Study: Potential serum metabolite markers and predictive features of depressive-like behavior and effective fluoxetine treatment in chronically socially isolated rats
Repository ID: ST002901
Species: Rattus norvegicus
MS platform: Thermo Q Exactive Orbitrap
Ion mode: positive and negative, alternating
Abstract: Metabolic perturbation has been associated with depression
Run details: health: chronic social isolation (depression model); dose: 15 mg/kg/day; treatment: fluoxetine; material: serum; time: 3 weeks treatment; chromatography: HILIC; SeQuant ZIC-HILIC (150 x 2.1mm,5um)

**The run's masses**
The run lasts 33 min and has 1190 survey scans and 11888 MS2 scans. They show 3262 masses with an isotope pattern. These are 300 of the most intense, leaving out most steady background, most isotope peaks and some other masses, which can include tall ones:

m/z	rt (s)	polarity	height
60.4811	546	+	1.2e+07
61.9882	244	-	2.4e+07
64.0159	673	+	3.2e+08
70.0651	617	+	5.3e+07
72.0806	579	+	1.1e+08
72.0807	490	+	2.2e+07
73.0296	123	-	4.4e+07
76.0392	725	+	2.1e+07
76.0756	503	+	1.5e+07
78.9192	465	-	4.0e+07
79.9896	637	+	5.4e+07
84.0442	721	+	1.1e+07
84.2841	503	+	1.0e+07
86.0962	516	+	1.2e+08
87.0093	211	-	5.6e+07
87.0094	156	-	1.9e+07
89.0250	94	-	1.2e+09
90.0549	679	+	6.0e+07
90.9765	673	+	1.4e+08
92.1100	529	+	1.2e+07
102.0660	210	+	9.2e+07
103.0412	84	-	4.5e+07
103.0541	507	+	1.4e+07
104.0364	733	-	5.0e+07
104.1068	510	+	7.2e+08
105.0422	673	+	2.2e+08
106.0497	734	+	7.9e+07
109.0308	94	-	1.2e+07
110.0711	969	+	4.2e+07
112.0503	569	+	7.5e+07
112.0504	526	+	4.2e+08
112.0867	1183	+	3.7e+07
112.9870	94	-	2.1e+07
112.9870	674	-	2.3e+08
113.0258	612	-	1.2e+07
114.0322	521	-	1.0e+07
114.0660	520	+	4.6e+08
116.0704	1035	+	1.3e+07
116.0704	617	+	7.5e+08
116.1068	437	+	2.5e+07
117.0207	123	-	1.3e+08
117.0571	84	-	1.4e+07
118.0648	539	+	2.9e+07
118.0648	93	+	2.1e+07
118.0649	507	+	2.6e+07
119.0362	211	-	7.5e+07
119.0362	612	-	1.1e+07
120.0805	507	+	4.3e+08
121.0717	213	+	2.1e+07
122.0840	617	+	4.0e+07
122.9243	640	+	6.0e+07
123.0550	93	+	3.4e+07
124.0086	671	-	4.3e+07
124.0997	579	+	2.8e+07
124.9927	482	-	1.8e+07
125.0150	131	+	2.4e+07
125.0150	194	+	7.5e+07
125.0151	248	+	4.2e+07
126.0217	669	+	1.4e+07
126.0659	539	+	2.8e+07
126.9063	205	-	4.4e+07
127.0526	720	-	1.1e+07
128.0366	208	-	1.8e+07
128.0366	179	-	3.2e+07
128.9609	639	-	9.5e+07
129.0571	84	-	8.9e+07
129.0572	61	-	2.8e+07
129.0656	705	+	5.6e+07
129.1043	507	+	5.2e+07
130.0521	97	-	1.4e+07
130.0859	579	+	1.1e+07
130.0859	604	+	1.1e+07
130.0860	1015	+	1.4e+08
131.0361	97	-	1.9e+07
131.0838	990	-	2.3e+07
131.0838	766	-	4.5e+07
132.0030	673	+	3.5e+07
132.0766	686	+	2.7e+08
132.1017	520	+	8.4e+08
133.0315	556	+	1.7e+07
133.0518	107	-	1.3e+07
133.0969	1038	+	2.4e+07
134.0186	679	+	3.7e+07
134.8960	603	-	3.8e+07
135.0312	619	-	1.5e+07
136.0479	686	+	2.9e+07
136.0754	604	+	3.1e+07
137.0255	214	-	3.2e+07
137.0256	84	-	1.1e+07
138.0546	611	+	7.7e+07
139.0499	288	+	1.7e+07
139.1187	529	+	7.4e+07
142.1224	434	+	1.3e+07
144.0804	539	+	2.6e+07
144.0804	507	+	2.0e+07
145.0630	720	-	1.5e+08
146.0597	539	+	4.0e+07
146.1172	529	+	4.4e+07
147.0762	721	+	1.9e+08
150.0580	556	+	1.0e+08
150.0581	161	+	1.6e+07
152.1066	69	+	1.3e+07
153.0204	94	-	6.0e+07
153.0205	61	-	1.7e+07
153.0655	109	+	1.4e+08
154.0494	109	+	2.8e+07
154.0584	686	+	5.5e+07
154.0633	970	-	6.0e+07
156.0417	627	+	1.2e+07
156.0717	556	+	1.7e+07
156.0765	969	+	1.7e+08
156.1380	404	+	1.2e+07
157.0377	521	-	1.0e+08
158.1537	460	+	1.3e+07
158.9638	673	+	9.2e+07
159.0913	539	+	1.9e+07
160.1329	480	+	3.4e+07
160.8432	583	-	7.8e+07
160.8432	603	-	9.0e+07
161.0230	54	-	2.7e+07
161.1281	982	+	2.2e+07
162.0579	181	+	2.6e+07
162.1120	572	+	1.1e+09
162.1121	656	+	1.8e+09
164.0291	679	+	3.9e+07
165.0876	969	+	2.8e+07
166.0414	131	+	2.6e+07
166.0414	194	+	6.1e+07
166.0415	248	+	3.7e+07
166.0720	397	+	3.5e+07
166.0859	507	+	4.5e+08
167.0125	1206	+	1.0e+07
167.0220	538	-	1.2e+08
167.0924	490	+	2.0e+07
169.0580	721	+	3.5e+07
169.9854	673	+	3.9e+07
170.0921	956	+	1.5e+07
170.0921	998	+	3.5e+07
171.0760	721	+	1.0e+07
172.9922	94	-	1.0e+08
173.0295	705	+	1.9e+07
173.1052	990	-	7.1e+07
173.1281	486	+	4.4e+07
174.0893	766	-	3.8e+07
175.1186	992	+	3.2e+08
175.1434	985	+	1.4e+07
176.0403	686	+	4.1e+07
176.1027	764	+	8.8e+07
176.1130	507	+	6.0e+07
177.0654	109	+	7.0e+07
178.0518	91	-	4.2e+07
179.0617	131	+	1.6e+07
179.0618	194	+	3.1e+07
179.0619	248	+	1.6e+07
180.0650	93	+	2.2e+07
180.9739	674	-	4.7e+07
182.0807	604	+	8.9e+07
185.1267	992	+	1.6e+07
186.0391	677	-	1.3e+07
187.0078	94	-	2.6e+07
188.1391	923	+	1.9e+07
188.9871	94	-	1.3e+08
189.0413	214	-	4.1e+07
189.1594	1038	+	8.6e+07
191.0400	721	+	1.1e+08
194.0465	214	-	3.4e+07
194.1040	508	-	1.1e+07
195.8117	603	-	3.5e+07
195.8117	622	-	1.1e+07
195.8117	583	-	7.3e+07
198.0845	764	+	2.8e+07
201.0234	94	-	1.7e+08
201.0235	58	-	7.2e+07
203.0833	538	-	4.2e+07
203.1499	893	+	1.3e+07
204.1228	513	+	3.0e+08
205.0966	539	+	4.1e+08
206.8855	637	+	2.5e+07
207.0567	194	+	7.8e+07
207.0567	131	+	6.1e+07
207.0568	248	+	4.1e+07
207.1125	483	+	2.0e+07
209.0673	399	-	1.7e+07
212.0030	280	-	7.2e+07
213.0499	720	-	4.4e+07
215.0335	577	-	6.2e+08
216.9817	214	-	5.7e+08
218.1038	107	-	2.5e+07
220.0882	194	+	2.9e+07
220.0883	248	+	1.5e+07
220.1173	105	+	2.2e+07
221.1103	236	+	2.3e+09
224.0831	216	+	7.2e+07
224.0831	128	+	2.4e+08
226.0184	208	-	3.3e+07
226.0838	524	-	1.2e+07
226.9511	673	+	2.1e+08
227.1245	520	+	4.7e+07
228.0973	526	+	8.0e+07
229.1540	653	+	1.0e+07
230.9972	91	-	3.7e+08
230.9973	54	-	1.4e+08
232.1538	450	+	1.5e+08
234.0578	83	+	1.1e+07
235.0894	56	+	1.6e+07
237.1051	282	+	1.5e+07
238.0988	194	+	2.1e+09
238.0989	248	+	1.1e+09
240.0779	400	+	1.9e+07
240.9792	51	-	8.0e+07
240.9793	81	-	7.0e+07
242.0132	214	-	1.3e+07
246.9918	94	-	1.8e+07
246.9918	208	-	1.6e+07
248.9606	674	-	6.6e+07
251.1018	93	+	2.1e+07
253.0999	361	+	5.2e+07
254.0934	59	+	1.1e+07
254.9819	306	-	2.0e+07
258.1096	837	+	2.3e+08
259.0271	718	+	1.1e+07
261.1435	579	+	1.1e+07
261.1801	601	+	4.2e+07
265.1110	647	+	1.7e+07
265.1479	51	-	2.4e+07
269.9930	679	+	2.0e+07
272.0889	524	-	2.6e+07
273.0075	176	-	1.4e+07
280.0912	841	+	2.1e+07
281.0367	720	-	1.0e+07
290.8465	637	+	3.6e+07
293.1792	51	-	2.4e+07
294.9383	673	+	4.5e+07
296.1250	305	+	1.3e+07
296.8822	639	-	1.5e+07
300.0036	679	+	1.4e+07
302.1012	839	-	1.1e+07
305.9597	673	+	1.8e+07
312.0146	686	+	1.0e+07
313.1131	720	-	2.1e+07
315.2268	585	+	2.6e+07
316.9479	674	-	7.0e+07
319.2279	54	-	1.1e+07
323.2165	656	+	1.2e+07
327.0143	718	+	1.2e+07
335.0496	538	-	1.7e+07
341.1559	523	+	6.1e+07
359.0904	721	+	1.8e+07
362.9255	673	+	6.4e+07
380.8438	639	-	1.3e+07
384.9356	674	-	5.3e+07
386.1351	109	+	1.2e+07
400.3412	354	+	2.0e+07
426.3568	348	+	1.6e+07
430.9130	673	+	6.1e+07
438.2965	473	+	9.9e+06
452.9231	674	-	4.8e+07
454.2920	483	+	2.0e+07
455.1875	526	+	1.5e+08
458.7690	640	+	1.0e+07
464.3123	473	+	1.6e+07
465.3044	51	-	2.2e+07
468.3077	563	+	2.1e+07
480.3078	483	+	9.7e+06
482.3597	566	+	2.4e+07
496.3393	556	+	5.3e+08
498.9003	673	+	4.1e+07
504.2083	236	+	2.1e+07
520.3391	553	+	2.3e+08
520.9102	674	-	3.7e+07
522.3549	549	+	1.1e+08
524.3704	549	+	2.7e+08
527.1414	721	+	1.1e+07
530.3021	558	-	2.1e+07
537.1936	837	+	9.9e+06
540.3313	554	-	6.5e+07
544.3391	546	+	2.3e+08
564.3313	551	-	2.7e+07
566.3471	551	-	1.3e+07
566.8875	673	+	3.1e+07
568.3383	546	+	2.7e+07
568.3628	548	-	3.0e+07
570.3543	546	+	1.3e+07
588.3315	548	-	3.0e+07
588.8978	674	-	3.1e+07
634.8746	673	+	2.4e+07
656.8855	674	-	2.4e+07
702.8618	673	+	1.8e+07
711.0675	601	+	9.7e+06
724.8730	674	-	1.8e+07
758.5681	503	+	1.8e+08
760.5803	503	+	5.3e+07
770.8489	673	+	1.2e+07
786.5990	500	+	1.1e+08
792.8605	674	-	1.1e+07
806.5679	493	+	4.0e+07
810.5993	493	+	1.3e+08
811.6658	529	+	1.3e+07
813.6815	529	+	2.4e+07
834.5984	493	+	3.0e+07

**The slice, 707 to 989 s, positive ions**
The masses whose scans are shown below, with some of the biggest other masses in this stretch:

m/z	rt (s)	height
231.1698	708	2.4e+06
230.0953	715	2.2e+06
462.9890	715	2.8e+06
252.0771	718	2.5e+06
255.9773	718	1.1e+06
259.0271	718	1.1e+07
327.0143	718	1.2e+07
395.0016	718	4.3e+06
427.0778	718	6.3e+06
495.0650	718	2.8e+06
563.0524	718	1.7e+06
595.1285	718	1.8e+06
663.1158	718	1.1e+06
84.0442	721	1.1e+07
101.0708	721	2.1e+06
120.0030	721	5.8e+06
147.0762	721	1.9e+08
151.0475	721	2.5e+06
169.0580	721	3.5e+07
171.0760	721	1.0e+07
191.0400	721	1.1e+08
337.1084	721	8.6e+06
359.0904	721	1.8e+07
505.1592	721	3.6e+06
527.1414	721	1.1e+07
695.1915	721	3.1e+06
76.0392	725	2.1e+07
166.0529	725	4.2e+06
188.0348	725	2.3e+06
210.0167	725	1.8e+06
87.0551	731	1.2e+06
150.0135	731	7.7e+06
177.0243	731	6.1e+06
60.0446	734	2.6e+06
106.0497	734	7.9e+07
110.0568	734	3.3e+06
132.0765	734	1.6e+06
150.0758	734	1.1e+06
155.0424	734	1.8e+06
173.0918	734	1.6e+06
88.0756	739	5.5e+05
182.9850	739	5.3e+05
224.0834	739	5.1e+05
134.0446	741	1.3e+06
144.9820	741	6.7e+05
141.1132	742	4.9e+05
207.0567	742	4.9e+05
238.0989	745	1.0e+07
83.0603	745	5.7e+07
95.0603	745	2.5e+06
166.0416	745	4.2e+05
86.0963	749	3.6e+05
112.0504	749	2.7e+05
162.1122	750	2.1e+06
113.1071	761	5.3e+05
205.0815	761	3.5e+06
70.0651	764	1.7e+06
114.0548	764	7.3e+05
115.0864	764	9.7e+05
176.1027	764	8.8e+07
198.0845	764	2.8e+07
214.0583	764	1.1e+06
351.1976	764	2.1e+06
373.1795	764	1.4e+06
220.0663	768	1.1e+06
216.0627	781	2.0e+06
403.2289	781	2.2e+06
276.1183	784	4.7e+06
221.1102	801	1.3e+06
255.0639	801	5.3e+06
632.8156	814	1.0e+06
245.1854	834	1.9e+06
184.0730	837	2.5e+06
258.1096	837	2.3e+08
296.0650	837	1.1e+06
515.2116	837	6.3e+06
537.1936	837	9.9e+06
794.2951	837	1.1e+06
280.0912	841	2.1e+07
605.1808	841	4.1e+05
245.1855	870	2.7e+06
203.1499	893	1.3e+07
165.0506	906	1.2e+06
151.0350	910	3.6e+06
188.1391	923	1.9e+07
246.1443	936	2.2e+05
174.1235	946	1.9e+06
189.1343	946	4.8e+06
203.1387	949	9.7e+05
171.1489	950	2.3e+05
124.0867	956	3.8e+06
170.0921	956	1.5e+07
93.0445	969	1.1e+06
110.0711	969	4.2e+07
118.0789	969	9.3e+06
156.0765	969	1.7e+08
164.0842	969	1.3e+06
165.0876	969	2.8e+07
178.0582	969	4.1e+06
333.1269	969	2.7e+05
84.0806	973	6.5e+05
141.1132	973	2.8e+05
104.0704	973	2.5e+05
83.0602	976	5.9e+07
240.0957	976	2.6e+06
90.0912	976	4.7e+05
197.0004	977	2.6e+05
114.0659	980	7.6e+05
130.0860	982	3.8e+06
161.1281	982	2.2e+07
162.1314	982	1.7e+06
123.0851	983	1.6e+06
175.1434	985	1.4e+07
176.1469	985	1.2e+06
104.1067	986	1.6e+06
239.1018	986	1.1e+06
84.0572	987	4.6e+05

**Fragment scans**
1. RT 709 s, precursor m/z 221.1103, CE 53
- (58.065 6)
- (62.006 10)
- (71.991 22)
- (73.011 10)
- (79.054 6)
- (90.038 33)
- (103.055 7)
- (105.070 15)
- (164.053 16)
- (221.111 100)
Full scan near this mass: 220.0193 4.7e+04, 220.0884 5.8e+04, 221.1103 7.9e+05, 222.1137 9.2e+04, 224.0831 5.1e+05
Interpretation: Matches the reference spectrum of Xylazine. Formula C12H16N2S, ion [M+H]+, structure Cc1cccc(C)c1NC1=NCCCS1.
Peaks:
  m/z 58.065 C3H8N+
  m/z 62.006 CH4NS+
  m/z 71.991 C2H2NS+
  m/z 73.011 C3H5S+
  m/z 90.038 C3H8NS+
  m/z 103.055 C8H7+
  m/z 105.070 C8H9+ (piece *c1c(C)cccc1C)
  m/z 164.053 C9H10NS+ loss of C3H7N
  m/z 221.111 precursor

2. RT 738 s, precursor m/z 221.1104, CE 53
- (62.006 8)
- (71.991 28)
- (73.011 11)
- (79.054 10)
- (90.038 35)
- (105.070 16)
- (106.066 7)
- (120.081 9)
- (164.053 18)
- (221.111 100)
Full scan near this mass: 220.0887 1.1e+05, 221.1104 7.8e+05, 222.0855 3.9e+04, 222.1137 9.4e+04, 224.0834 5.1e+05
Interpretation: [M+H]+ of C12H16N2S. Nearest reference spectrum Xylazine, Cc1cccc(C)c1NC1=NCCCS1; the fit is partial, so an isomer is as likely.
Peaks:
  m/z 62.006 CH4NS+
  m/z 71.991 C2H2NS+
  m/z 73.011 C3H5S+
  m/z 90.038 C3H8NS+
  m/z 105.070 C8H9+
  m/z 106.066 C7H8N+
  m/z 120.081 C8H10N+
  m/z 164.053 C9H10NS+ loss of C3H7N
  m/z 221.111 precursor

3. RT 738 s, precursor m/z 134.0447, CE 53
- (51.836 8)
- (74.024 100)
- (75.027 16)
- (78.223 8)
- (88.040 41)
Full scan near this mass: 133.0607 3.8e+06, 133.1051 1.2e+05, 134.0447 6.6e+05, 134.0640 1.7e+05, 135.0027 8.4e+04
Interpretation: [M+H]+ of C4H7NO4; a weak lead is Aspartic acid, NC(CC(=O)O)C(=O)O or something close to it. (p = 0.52). Class: Carboxylic acids and derivatives.
Possible structures for C4H7NO4 [M+H]+ (probability):
  Aspartic acid, NC(CC(=O)O)C(=O)O, p=0.48
  something else, p=0.52
Peaks:
  m/z 74.024 C2H4NO2+ loss of C2H4O2
  m/z 88.040 C3H6NO2+ loss of CH2O2

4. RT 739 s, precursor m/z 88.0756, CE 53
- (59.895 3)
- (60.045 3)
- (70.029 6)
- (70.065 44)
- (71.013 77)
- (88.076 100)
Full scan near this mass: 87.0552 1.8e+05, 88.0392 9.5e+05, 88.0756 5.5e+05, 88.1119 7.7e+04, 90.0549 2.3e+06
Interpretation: C4H10NO+; most likely C4H9NO as [M+H]+. No structure assigned. The spectrum may be mixed.

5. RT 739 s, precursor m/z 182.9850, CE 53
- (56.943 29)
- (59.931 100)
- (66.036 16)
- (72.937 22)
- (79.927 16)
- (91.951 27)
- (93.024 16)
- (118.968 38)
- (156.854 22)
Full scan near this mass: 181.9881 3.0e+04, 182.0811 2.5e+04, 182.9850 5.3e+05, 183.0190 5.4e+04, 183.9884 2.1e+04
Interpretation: Likely inorganic or metal-containing ion. (p = 0.80)

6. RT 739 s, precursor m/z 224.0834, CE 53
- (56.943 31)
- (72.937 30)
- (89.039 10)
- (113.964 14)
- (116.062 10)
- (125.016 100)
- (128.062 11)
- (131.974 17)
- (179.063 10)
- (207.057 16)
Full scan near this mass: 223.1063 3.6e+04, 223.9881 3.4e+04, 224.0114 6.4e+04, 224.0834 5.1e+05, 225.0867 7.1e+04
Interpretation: Composition C12H15ClNO+; not identified further. (p = 1.00). Class: Benzene and substituted derivatives.
Peaks:
  m/z 89.039 C7H5+
  m/z 125.016 C7H6Cl+ loss of C5H9NO
  m/z 128.062 C10H8+•
  m/z 179.063 C11H12Cl+ loss of CH3NO
  m/z 207.057 C12H12ClO+ loss of NH3

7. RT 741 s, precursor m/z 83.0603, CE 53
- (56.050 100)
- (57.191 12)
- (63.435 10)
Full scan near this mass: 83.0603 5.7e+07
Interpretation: C4H7N2+; most likely C4H6N2 as [M+H]+. No structure assigned. A better scan would help confirm this. (p = 0.71).
Possible structures for C4H6N2 [M+H]+ (probability):
  Fomepizole, Cc1cn[nH]c1, p=0.33
  1-Methylimidazole, Cn1ccnc1, p=0.11
  4-methylimidazole, Cc1cnc[nH]1, p=0.04
  something else, p=0.52
Peaks:
  m/z 56.050 C3H6N+ loss of HCN

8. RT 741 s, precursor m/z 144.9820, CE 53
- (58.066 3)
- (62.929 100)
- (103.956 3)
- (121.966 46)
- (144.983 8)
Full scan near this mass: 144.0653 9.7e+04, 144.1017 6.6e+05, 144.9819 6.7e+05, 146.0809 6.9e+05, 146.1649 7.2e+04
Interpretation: Likely inorganic or metal-containing ion. (p = 0.80)

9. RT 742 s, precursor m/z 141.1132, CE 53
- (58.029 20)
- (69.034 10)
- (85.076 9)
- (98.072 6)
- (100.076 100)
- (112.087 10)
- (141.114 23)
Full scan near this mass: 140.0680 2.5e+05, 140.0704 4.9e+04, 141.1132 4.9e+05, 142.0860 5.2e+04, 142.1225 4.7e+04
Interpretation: Composition C6H13N4+; not identified further. Some main peaks are unassigned, so the spectrum may be mixed.

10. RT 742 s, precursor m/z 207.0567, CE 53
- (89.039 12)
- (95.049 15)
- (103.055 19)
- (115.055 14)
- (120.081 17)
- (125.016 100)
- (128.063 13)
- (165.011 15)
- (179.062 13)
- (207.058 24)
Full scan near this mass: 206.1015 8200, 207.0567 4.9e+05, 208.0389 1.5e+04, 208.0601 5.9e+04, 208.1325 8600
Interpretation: Level 4: C12H12ClO+.
Peaks:
  m/z 89.039 C7H5+
  m/z 95.049 C6H7O+
  m/z 103.055 C8H7+
  m/z 115.055 C9H7+ loss of C3H5ClO
  m/z 125.016 C7H6Cl+ loss of C5H6O
  m/z 128.063 C10H8+•
  m/z 165.011 C9H6ClO+ loss of C3H6
  m/z 179.062 C11H12Cl+ loss of CO
  m/z 207.058 precursor

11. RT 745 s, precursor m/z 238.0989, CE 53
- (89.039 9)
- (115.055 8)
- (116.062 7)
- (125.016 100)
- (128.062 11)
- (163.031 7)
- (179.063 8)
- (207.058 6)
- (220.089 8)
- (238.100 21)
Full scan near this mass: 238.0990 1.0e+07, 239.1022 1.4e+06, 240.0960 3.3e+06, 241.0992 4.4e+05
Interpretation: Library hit: Ketamine; C13H16ClNO; [M+H]+; CNC1(c2ccccc2Cl)CCCCC1=O.
Peaks:
  m/z 89.039 C7H5+
  m/z 115.055 C9H7+
  m/z 125.016 C7H6Cl+ chlorobenzyl
  m/z 128.062 C10H8+•
  m/z 163.031 C10H8Cl+ loss of C3H9NO
  m/z 238.100 precursor

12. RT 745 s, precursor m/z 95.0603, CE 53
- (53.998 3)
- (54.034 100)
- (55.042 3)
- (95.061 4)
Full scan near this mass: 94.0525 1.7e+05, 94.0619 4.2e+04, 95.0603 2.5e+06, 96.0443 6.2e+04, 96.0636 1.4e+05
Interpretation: Composition C5H7N2+; not identified further. (p = 1.00).
Peaks:
  m/z 54.034 C3H4N+ loss of C2H3N
  m/z 95.061 precursor

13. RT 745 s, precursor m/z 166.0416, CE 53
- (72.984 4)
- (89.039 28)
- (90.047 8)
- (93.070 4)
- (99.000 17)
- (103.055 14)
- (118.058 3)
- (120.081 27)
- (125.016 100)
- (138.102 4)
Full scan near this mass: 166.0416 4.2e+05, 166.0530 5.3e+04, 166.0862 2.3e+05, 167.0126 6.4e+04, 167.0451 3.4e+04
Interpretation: Composition C9H9ClN+; not identified further. (p = 0.99). Class: Benzene and substituted derivatives.
Peaks:
  m/z 89.039 C7H5+ loss of C2H4ClN
  m/z 99.000 C5H4Cl+ loss of C4H5N
  m/z 103.055 C8H7+ loss of CH2ClN
  m/z 125.016 C7H6Cl+ loss of C2H3N

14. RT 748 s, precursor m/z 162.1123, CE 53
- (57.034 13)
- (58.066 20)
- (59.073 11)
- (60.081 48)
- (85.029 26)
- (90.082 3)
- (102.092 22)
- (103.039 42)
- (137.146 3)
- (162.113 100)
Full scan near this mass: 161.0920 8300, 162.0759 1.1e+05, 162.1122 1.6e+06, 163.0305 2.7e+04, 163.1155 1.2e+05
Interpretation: Composition C7H16NO3+; not identified further. (p = 1.00). Class: Organonitrogen compounds.
Peaks:
  m/z 57.034 C3H5O+
  m/z 58.066 C3H8N+
  m/z 60.081 C3H10N+
  m/z 85.029 C4H5O2+
  m/z 102.092 C5H12NO+ loss of C2H4O2
  m/z 103.039 C4H7O3+ loss of C3H9N
  m/z 162.113 precursor

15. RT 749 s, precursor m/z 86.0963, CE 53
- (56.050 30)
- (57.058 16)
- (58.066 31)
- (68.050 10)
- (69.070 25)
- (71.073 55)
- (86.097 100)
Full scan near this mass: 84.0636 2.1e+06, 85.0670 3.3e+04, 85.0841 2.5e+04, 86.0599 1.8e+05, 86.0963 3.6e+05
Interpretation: Composition C5H12N+; not identified further. (p = 1.00).
Peaks:
  m/z 56.050 C3H6N+ loss of C2H6
  m/z 58.066 C3H8N+ loss of C2H4
  m/z 69.070 C5H9+ loss of NH3
  m/z 86.097 precursor

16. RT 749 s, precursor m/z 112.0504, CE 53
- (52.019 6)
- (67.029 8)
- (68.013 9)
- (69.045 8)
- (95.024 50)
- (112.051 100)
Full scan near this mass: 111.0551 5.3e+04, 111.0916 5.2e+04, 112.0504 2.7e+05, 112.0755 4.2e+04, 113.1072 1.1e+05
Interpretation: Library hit: Cytosine; C4H5N3O; [M+H]+; Nc1ccnc(=O)[nH]1. Compound class: Organoheterocyclic compounds > Diazines.
Peaks:
  m/z 52.019 C3H2N+ loss of CH4N2O
  m/z 67.029 C3H3N2+ loss of CH3NO
  m/z 68.013 C3H2NO+ loss of CH4N2
  m/z 69.045 C3H5N2+ loss of HNCO
  m/z 95.024 C4H3N2O+ loss of NH3
  m/z 112.051 precursor

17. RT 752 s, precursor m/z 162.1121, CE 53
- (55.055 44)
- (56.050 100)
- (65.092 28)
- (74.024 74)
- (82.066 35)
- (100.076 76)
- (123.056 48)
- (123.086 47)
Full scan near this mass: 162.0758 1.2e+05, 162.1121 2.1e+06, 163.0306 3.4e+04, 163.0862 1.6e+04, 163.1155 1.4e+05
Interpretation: Composition C7H16NO3+; not identified further. (p = 1.00).
Peaks:
  m/z 55.055 C4H7+
  m/z 56.050 C3H6N+
  m/z 74.024 C2H4NO2+ loss of C5H12O
  m/z 82.066 C5H8N+
  m/z 100.076 C5H10NO+ loss of C2H6O2

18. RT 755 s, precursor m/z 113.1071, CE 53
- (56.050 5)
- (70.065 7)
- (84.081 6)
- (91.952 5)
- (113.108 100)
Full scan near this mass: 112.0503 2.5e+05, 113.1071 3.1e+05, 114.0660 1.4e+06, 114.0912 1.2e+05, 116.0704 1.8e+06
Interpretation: C6H13N2+; most likely C6H12N2 as [M+H]+. No structure assigned. (p = 0.94).
Peaks:
  m/z 56.050 C3H6N+ loss of C3H7N
  m/z 70.065 C4H8N+ loss of C2H5N
  m/z 84.081 C5H10N+ loss of CH3N
  m/z 113.108 precursor

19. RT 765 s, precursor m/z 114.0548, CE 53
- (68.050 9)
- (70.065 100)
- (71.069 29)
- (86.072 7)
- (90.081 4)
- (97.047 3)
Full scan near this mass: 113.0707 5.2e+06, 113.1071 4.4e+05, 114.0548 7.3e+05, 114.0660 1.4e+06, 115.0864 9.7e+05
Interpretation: C5H8NO2+; most likely C5H7NO2 as [M+H]+. No structure assigned. (p = 0.96).
Possible structures for C5H7NO2 [M+H]+ (probability):
  3,4-Dihydro-2H-pyrrole-5-carboxylic acid, O=C(O)C1=NCCC1, p=0.24
  6-oxa-1-azabicyclo[3.2.0]heptan-7-one, O=C1OC2CCCN12, p=0.05
  something else, p=0.71
Peaks:
  m/z 68.050 C4H6N+ loss of CH2O2
  m/z 70.065 C4H8N+ loss of CO2

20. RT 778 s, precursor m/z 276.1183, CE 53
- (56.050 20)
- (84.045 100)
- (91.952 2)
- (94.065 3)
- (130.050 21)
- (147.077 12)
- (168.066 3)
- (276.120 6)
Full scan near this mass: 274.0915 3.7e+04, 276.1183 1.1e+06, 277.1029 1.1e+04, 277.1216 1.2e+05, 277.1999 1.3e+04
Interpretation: [M+H]+ of C10H17N3O6. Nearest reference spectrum gamma-Glutamylglutamine, C(CC(N)=O)C(NC(=O)CCC(N)C(=O)O)C(=O)O; the fit is partial, so an isomer is as likely. Belongs to Organic acids and derivatives / Carboxylic acids and derivatives.
Peaks:
  m/z 84.045 C4H6NO+
  m/z 130.050 C5H8NO3+
  m/z 147.077 C5H11N2O3+
  m/z 168.066 C8H10NO3+
  m/z 276.120 precursor

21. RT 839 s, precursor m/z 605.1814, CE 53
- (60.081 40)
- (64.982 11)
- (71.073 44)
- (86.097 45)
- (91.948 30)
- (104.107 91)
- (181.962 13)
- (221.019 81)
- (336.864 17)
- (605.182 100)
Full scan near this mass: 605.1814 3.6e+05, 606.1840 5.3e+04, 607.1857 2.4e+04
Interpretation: No annotation.

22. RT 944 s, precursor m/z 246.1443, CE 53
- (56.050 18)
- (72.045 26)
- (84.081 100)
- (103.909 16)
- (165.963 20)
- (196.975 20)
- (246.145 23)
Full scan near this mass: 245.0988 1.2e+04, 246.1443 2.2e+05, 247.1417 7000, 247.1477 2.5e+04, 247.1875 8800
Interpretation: Composition C10H20N3O4+; not identified further. (p = 0.99).
Peaks:
  m/z 56.050 C3H6N+
  m/z 72.045 C3H6NO+
  m/z 84.081 C5H10N+
  m/z 246.145 precursor

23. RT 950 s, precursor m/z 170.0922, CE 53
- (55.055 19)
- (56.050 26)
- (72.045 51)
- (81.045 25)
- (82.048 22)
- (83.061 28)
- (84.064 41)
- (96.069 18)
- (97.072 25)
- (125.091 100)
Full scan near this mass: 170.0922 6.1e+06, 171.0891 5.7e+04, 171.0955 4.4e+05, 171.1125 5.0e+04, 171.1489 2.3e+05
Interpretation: C7H12N3O2+; most likely C7H11N3O2 as [M+H]+. No structure assigned. Some main peaks are unassigned, so the spectrum may be mixed.

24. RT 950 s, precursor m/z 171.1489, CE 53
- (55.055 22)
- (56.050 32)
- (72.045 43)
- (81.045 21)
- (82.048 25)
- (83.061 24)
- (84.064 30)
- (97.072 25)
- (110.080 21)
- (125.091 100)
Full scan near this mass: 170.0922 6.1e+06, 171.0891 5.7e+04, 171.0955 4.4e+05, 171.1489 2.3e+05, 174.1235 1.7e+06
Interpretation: Composition C9H19N2O+; not identified further. A better scan would help confirm this. The spectrum may be mixed.

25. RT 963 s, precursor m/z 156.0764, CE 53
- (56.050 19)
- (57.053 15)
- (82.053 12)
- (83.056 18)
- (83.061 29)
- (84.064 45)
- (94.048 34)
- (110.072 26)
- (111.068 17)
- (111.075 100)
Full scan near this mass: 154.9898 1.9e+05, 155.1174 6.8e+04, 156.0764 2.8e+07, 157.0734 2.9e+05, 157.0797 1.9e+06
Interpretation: Composition C6H10N3O2+; not identified further. Some main peaks are unassigned, so the spectrum may be mixed.

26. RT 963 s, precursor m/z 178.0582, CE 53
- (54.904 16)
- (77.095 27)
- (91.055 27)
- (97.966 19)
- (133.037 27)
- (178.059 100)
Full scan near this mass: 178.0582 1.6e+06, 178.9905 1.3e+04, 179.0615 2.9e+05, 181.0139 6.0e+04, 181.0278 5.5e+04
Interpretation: Composition C6H9N3NaO2+; not identified further. Another ion of the same compound would help confirm this.

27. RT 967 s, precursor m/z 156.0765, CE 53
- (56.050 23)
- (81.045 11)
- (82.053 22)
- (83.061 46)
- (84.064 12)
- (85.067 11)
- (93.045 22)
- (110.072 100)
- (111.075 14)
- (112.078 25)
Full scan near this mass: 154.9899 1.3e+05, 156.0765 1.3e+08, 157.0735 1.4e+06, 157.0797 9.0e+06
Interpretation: [M+H]+ of C6H9N3O2, probably histidine, NC(Cc1c[nH]cn1)C(=O)O. (p = 0.90). Class: Carboxylic acids and derivatives.
Possible structures for C6H9N3O2 [M+H]+ (probability):
  histidine, NC(Cc1c[nH]cn1)C(=O)O, p=0.90
  something else, p=0.10
Peaks:
  m/z 56.050 C3H6N+
  m/z 81.045 C4H5N2+ (piece *Cc1c[nH]cn1)
  m/z 83.061 C4H7N2+ (piece *Cc1c[nH]cn1)
  m/z 93.045 C5H5N2+ loss of CH5NO2
  m/z 110.072 C5H8N3+ histidine immonium

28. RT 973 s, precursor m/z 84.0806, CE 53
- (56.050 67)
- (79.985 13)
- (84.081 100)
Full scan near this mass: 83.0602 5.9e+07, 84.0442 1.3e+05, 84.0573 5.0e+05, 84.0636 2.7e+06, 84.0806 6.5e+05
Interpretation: Composition C5H10N+; not identified further. A better scan would help confirm this. (p = 0.98) The spectrum may be mixed.
Possible structures for C5H11NO [M+H-H2O]+ (probability):
  N-Butylformamide, CCCCNC=O, p=0.16
  Diethylformamide, CCN(C=O)CC, p=0.03
  something else, p=0.81
Peaks:
  m/z 56.050 C3H6N+ loss of C2H4
  m/z 84.081 precursor

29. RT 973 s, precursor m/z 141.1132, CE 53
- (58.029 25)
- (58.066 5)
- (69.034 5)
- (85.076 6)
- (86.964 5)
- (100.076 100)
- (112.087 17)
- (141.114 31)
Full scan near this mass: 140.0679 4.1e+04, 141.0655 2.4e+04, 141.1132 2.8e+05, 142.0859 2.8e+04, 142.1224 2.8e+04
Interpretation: Composition C6H13N4+; not identified further. Some main peaks are unassigned, so the spectrum may be mixed.

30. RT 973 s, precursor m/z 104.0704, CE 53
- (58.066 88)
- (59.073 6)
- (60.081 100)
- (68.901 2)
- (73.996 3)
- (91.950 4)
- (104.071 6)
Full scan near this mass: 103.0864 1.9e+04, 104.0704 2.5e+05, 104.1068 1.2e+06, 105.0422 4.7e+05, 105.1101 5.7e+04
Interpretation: C4H10NO2+; most likely C4H9NO2 as [M+H]+. No structure assigned. (p = 0.74) The spectrum may be mixed.
Peaks:
  m/z 58.066 C3H8N+ loss of CH2O2
  m/z 60.081 C3H10N+ loss of CO2
  m/z 104.071 precursor

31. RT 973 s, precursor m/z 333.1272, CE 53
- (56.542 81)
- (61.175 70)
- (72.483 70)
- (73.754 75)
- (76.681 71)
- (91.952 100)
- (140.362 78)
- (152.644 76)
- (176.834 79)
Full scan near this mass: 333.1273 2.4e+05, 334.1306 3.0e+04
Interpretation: Best ion formula, uncertain: C12H18N6NaO4+. Another ion of the same compound would help confirm this. Some main peaks are unassigned, so the spectrum may be mixed.

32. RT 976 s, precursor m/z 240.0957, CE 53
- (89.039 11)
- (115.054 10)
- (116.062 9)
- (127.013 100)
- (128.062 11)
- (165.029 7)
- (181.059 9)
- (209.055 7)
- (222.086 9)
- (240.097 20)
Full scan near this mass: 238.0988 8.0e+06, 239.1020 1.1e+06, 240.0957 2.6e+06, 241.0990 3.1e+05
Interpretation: Composition C13H17ClNO+; not identified further. The selected precursor is its M+2 isotope peak.

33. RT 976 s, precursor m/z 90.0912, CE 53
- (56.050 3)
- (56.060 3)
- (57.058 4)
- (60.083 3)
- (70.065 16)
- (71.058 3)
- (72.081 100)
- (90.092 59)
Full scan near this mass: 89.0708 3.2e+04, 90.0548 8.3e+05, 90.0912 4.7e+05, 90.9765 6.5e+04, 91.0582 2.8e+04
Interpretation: Tentatively Dimethylethanolamine, CN(C)CCO (C4H11NO, [M+H]+). (p = 0.58) Class: Organonitrogen compounds. The spectrum may be mixed.
Possible structures for C4H11NO [M+H]+ (probability):
  Dimethylethanolamine, CN(C)CCO, p=0.58
  something else, p=0.42
Peaks:
  m/z 72.081 C4H10N+ loss of H2O
  m/z 90.092 precursor

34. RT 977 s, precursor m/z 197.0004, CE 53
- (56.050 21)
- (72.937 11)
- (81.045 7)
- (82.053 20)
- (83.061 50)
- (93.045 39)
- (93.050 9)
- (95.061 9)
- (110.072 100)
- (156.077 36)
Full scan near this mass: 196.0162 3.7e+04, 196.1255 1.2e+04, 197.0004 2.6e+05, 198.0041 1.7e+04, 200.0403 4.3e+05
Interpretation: No confident match or formula.

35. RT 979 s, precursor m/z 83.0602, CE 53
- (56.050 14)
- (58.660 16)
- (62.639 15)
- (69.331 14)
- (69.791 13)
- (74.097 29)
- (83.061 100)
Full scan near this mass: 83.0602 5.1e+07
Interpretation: Composition C4H7N2+; not identified further. Possibly formed in the source.

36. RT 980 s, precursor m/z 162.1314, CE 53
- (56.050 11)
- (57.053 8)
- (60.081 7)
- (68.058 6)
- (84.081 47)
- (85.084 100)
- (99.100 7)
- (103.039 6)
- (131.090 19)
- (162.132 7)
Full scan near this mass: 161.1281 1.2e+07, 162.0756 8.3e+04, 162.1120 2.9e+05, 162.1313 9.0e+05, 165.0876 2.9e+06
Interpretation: Composition C7H17N2O2+; not identified further. The selected precursor is its M+1 isotope peak.

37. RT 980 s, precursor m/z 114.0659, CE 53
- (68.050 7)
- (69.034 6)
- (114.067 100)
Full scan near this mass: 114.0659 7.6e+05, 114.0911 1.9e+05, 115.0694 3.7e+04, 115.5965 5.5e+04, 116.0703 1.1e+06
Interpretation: Composition C4H8N3O+; not identified further. A better scan would help confirm this.

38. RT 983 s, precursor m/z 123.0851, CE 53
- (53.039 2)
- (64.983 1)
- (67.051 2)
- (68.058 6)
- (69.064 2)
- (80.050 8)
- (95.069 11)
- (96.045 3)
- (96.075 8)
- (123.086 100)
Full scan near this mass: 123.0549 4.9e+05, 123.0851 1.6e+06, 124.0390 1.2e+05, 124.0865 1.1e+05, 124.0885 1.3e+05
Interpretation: Precursor loses HCN to 96.075.

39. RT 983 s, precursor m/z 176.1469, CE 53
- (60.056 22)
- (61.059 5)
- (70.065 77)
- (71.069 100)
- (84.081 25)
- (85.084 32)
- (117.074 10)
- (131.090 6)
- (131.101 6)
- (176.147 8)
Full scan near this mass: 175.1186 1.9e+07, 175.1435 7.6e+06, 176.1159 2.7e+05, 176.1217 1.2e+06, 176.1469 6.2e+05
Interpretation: Composition C8H19N2O2+; not identified further. The selected precursor is its M+1 isotope peak. The spectrum may be mixed.

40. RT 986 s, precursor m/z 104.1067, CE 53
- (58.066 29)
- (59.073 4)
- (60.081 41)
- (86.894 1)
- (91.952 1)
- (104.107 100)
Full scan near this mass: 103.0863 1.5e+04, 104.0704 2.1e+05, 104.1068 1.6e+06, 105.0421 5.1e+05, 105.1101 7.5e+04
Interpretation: Tentatively Choline, C[N+](C)(C)CCO (C5H14NO, [M]+). (p = 0.58). Class: Organonitrogen compounds.
Possible structures for C5H14NO [M]+ (probability):
  Choline, C[N+](C)(C)CCO, p=0.58
  something else, p=0.42
Peaks:
  m/z 58.066 C3H8N+ loss of C2H6O
  m/z 60.081 C3H10N+ loss of C2H4O
  m/z 104.107 precursor

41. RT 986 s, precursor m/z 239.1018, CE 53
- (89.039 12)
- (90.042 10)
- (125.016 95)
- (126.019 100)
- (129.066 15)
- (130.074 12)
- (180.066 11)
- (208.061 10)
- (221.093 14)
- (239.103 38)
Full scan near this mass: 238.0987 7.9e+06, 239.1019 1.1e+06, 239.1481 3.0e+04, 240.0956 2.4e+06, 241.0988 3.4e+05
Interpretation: Composition C13H17ClNO+; not identified further. The selected precursor is its M+1 isotope peak.

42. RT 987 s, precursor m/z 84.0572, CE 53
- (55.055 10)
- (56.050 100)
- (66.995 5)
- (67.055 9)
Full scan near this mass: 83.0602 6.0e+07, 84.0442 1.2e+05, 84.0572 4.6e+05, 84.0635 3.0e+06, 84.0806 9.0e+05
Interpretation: C3H6N3+; most likely C3H5N3 as [M+H]+. No structure assigned. The spectrum may be mixed.

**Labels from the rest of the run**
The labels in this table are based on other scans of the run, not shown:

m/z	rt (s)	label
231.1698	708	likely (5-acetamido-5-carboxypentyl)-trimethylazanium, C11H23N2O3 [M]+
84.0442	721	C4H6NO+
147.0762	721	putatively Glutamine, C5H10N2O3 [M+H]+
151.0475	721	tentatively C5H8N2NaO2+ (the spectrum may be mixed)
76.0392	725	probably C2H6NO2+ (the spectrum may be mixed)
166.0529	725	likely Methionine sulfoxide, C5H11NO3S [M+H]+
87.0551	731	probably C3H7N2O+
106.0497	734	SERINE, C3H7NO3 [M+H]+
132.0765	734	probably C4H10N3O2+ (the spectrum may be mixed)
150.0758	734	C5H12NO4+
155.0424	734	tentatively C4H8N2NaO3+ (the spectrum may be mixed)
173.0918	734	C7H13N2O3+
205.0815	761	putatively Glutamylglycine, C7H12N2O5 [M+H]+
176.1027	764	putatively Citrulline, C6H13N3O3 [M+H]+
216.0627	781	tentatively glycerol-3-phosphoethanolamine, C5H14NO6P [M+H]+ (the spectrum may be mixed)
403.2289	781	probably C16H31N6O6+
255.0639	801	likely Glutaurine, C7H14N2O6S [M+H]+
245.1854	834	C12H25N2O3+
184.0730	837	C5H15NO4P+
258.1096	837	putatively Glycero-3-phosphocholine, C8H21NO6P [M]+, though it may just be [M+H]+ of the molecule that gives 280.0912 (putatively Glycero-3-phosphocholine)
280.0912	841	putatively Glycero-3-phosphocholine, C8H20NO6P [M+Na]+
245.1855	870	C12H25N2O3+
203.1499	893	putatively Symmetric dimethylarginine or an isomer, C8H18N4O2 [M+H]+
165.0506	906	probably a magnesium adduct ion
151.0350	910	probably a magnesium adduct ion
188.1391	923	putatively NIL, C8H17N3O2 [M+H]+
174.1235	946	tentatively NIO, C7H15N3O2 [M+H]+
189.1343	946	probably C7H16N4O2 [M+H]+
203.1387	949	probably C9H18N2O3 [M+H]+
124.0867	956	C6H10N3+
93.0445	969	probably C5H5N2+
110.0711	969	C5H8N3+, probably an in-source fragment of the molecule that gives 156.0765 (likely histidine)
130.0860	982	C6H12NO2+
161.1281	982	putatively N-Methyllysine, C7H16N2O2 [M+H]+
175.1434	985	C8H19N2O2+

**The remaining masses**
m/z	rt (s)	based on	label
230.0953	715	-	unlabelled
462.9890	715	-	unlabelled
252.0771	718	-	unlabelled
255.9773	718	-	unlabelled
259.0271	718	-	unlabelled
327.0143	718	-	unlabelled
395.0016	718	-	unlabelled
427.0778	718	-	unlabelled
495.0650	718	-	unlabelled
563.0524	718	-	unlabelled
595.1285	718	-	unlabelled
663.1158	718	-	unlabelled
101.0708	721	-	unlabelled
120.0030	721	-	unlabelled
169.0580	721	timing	probably [M+Na]+ of the molecule that gives 147.0762 (putatively Glutamine)
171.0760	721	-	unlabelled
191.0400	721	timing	probably [M+2Na-H]+ of the molecule that gives 147.0762 (putatively Glutamine)
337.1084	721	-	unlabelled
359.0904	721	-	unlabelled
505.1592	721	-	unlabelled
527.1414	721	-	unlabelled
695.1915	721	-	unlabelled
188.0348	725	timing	probably [M+Na]+ of the molecule that gives 166.0529 (likely Methionine sulfoxide)
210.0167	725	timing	probably [M+2Na-H]+ of the molecule that gives 166.0529 (likely Methionine sulfoxide)
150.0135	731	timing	probably [M+2Na-H]+ of the molecule that gives 106.0497 (SERINE)
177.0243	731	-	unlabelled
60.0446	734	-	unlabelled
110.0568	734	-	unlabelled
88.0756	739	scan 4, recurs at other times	probably C4H9NO [M+H]+ (the spectrum may be mixed) (perhaps background, or a peak's tail)
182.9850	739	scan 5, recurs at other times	probably an inorganic or metal-containing ion (perhaps background, or a peak's tail)
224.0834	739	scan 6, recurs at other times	C12H15ClNO+ (perhaps background, or a peak's tail)
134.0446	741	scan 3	tentatively Aspartic acid or an isomer, C4H7NO4 [M+H]+
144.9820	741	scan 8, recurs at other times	probably an inorganic or metal-containing ion (perhaps background, or a peak's tail)
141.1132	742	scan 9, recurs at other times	probably C6H13N4+ (the spectrum may be mixed) (perhaps background, or a peak's tail)
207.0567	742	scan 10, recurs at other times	C12H12ClO+ (perhaps background, or a peak's tail)
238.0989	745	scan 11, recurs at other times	putatively Ketamine, C13H16ClNO [M+H]+ (perhaps background, or a peak's tail)
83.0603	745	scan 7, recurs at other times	probably C4H6N2 [M+H]+ (perhaps background, or a peak's tail)
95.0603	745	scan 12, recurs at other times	C5H7N2+ (perhaps background, or a peak's tail)
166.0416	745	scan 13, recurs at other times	C9H9ClN+ (perhaps background, or a peak's tail)
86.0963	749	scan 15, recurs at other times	C5H12N+ (perhaps background, or a peak's tail)
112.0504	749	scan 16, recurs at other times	putatively Cytosine, C4H5N3O [M+H]+ (perhaps background, or a peak's tail)
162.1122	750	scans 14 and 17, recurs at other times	C7H16NO3+ (perhaps background, or a peak's tail)
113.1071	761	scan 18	probably C6H12N2 [M+H]+
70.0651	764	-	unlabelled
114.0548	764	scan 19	probably C5H7NO2 [M+H]+
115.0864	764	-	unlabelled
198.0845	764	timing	probably [M+Na]+ of the molecule that gives 176.1027 (putatively Citrulline)
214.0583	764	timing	probably [M+K]+ of the molecule that gives 176.1027 (putatively Citrulline)
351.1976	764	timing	probably [2M+H]+ of the molecule that gives 176.1027 (putatively Citrulline)
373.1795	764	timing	probably [2M+Na]+ of the molecule that gives 176.1027 (putatively Citrulline)
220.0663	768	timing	probably [M+2Na-H]+ of the molecule that gives 176.1027 (putatively Citrulline)
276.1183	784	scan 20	tentatively gamma-Glutamylglutamine or an isomer, C10H17N3O6 [M+H]+
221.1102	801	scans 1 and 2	putatively Xylazine, C12H16N2S [M+H]+
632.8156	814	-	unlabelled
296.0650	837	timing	probably [M+K]+ of the molecule that gives 280.0912 (putatively Glycero-3-phosphocholine)
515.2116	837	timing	probably [2M+H]+ of the molecule that gives 280.0912 (putatively Glycero-3-phosphocholine)
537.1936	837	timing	probably [2M+Na]+ of the molecule that gives 280.0912 (putatively Glycero-3-phosphocholine)
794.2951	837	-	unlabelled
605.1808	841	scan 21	unlabelled
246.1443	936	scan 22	C10H20N3O4+
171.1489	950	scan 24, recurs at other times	probably C9H19N2O+ (the spectrum may be mixed) (perhaps background, or a peak's tail)
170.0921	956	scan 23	probably C7H11N3O2 [M+H]+ (the spectrum may be mixed)
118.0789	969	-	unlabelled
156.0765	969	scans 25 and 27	likely histidine, C6H9N3O2 [M+H]+
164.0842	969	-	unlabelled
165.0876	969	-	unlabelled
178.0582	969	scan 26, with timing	probably [M+Na]+ of the molecule that gives 156.0765 (likely histidine)
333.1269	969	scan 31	tentatively C12H18N6NaO4+ (the spectrum may be mixed)
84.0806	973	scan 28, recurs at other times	probably C5H10N+ (the spectrum may be mixed) (perhaps background, or a peak's tail)
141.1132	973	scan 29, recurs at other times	probably C6H13N4+ (the spectrum may be mixed) (perhaps background, or a peak's tail)
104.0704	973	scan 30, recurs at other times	probably C4H9NO2 [M+H]+ (the spectrum may be mixed) (perhaps background, or a peak's tail)
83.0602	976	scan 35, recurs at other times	probably C4H7N2+ (perhaps background, or a peak's tail)
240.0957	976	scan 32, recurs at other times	perhaps an isotope peak of C13H17ClNO+ (perhaps background, or a peak's tail)
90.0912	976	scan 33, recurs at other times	tentatively Dimethylethanolamine, C4H11NO [M+H]+ (the spectrum may be mixed) (perhaps background, or a peak's tail)
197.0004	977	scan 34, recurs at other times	unlabelled (perhaps background, or a peak's tail)
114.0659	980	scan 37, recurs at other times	probably C4H8N3O+ (perhaps background, or a peak's tail)
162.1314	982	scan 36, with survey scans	probably an isotope peak of 161.1281
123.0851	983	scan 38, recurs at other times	unlabelled (perhaps background, or a peak's tail)
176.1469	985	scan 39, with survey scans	probably an isotope peak of 175.1434
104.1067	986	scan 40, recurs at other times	tentatively Choline, C5H14NO [M]+ (perhaps background, or a peak's tail)
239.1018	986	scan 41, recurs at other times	perhaps an isotope peak of C13H17ClNO+ (perhaps background, or a peak's tail)
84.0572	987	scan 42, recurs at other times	probably C3H5N3 [M+H]+ (the spectrum may be mixed) (perhaps background, or a peak's tail)

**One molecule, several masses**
- At 721 s, 3 masses probably come from one molecule, putatively Glutamine (C5H10N2O3): 147.0762 [M+H]+, 169.0580 [M+Na]+ and 191.0400 [M+2Na-H]+.
- At 725 s, 3 masses probably come from one molecule, likely Methionine sulfoxide (C5H11NO3S): 166.0529 [M+H]+, 188.0348 [M+Na]+ and 210.0167 [M+2Na-H]+.
- At 734 s, 2 masses probably come from one molecule, SERINE (C3H7NO3): 106.0497 [M+H]+ and 150.0135 [M+2Na-H]+.
- At 764 s, 6 masses probably come from one molecule, putatively Citrulline (C6H13N3O3): 176.1027 [M+H]+, 198.0845 [M+Na]+, 214.0583 [M+K]+, 220.0663 [M+2Na-H]+, 351.1976 [2M+H]+ and 373.1795 [2M+Na]+.
- At 841 s, 4 masses probably come from one molecule, putatively Glycero-3-phosphocholine (C8H20NO6P): 280.0912 [M+Na]+, 296.0650 [M+K]+, 515.2116 [2M+H]+ and 537.1936 [2M+Na]+.
- At 969 s, 3 masses probably come from one molecule, likely histidine (C6H9N3O2): 156.0765 [M+H]+, 178.0582 [M+Na]+ and 110.0711 fragment.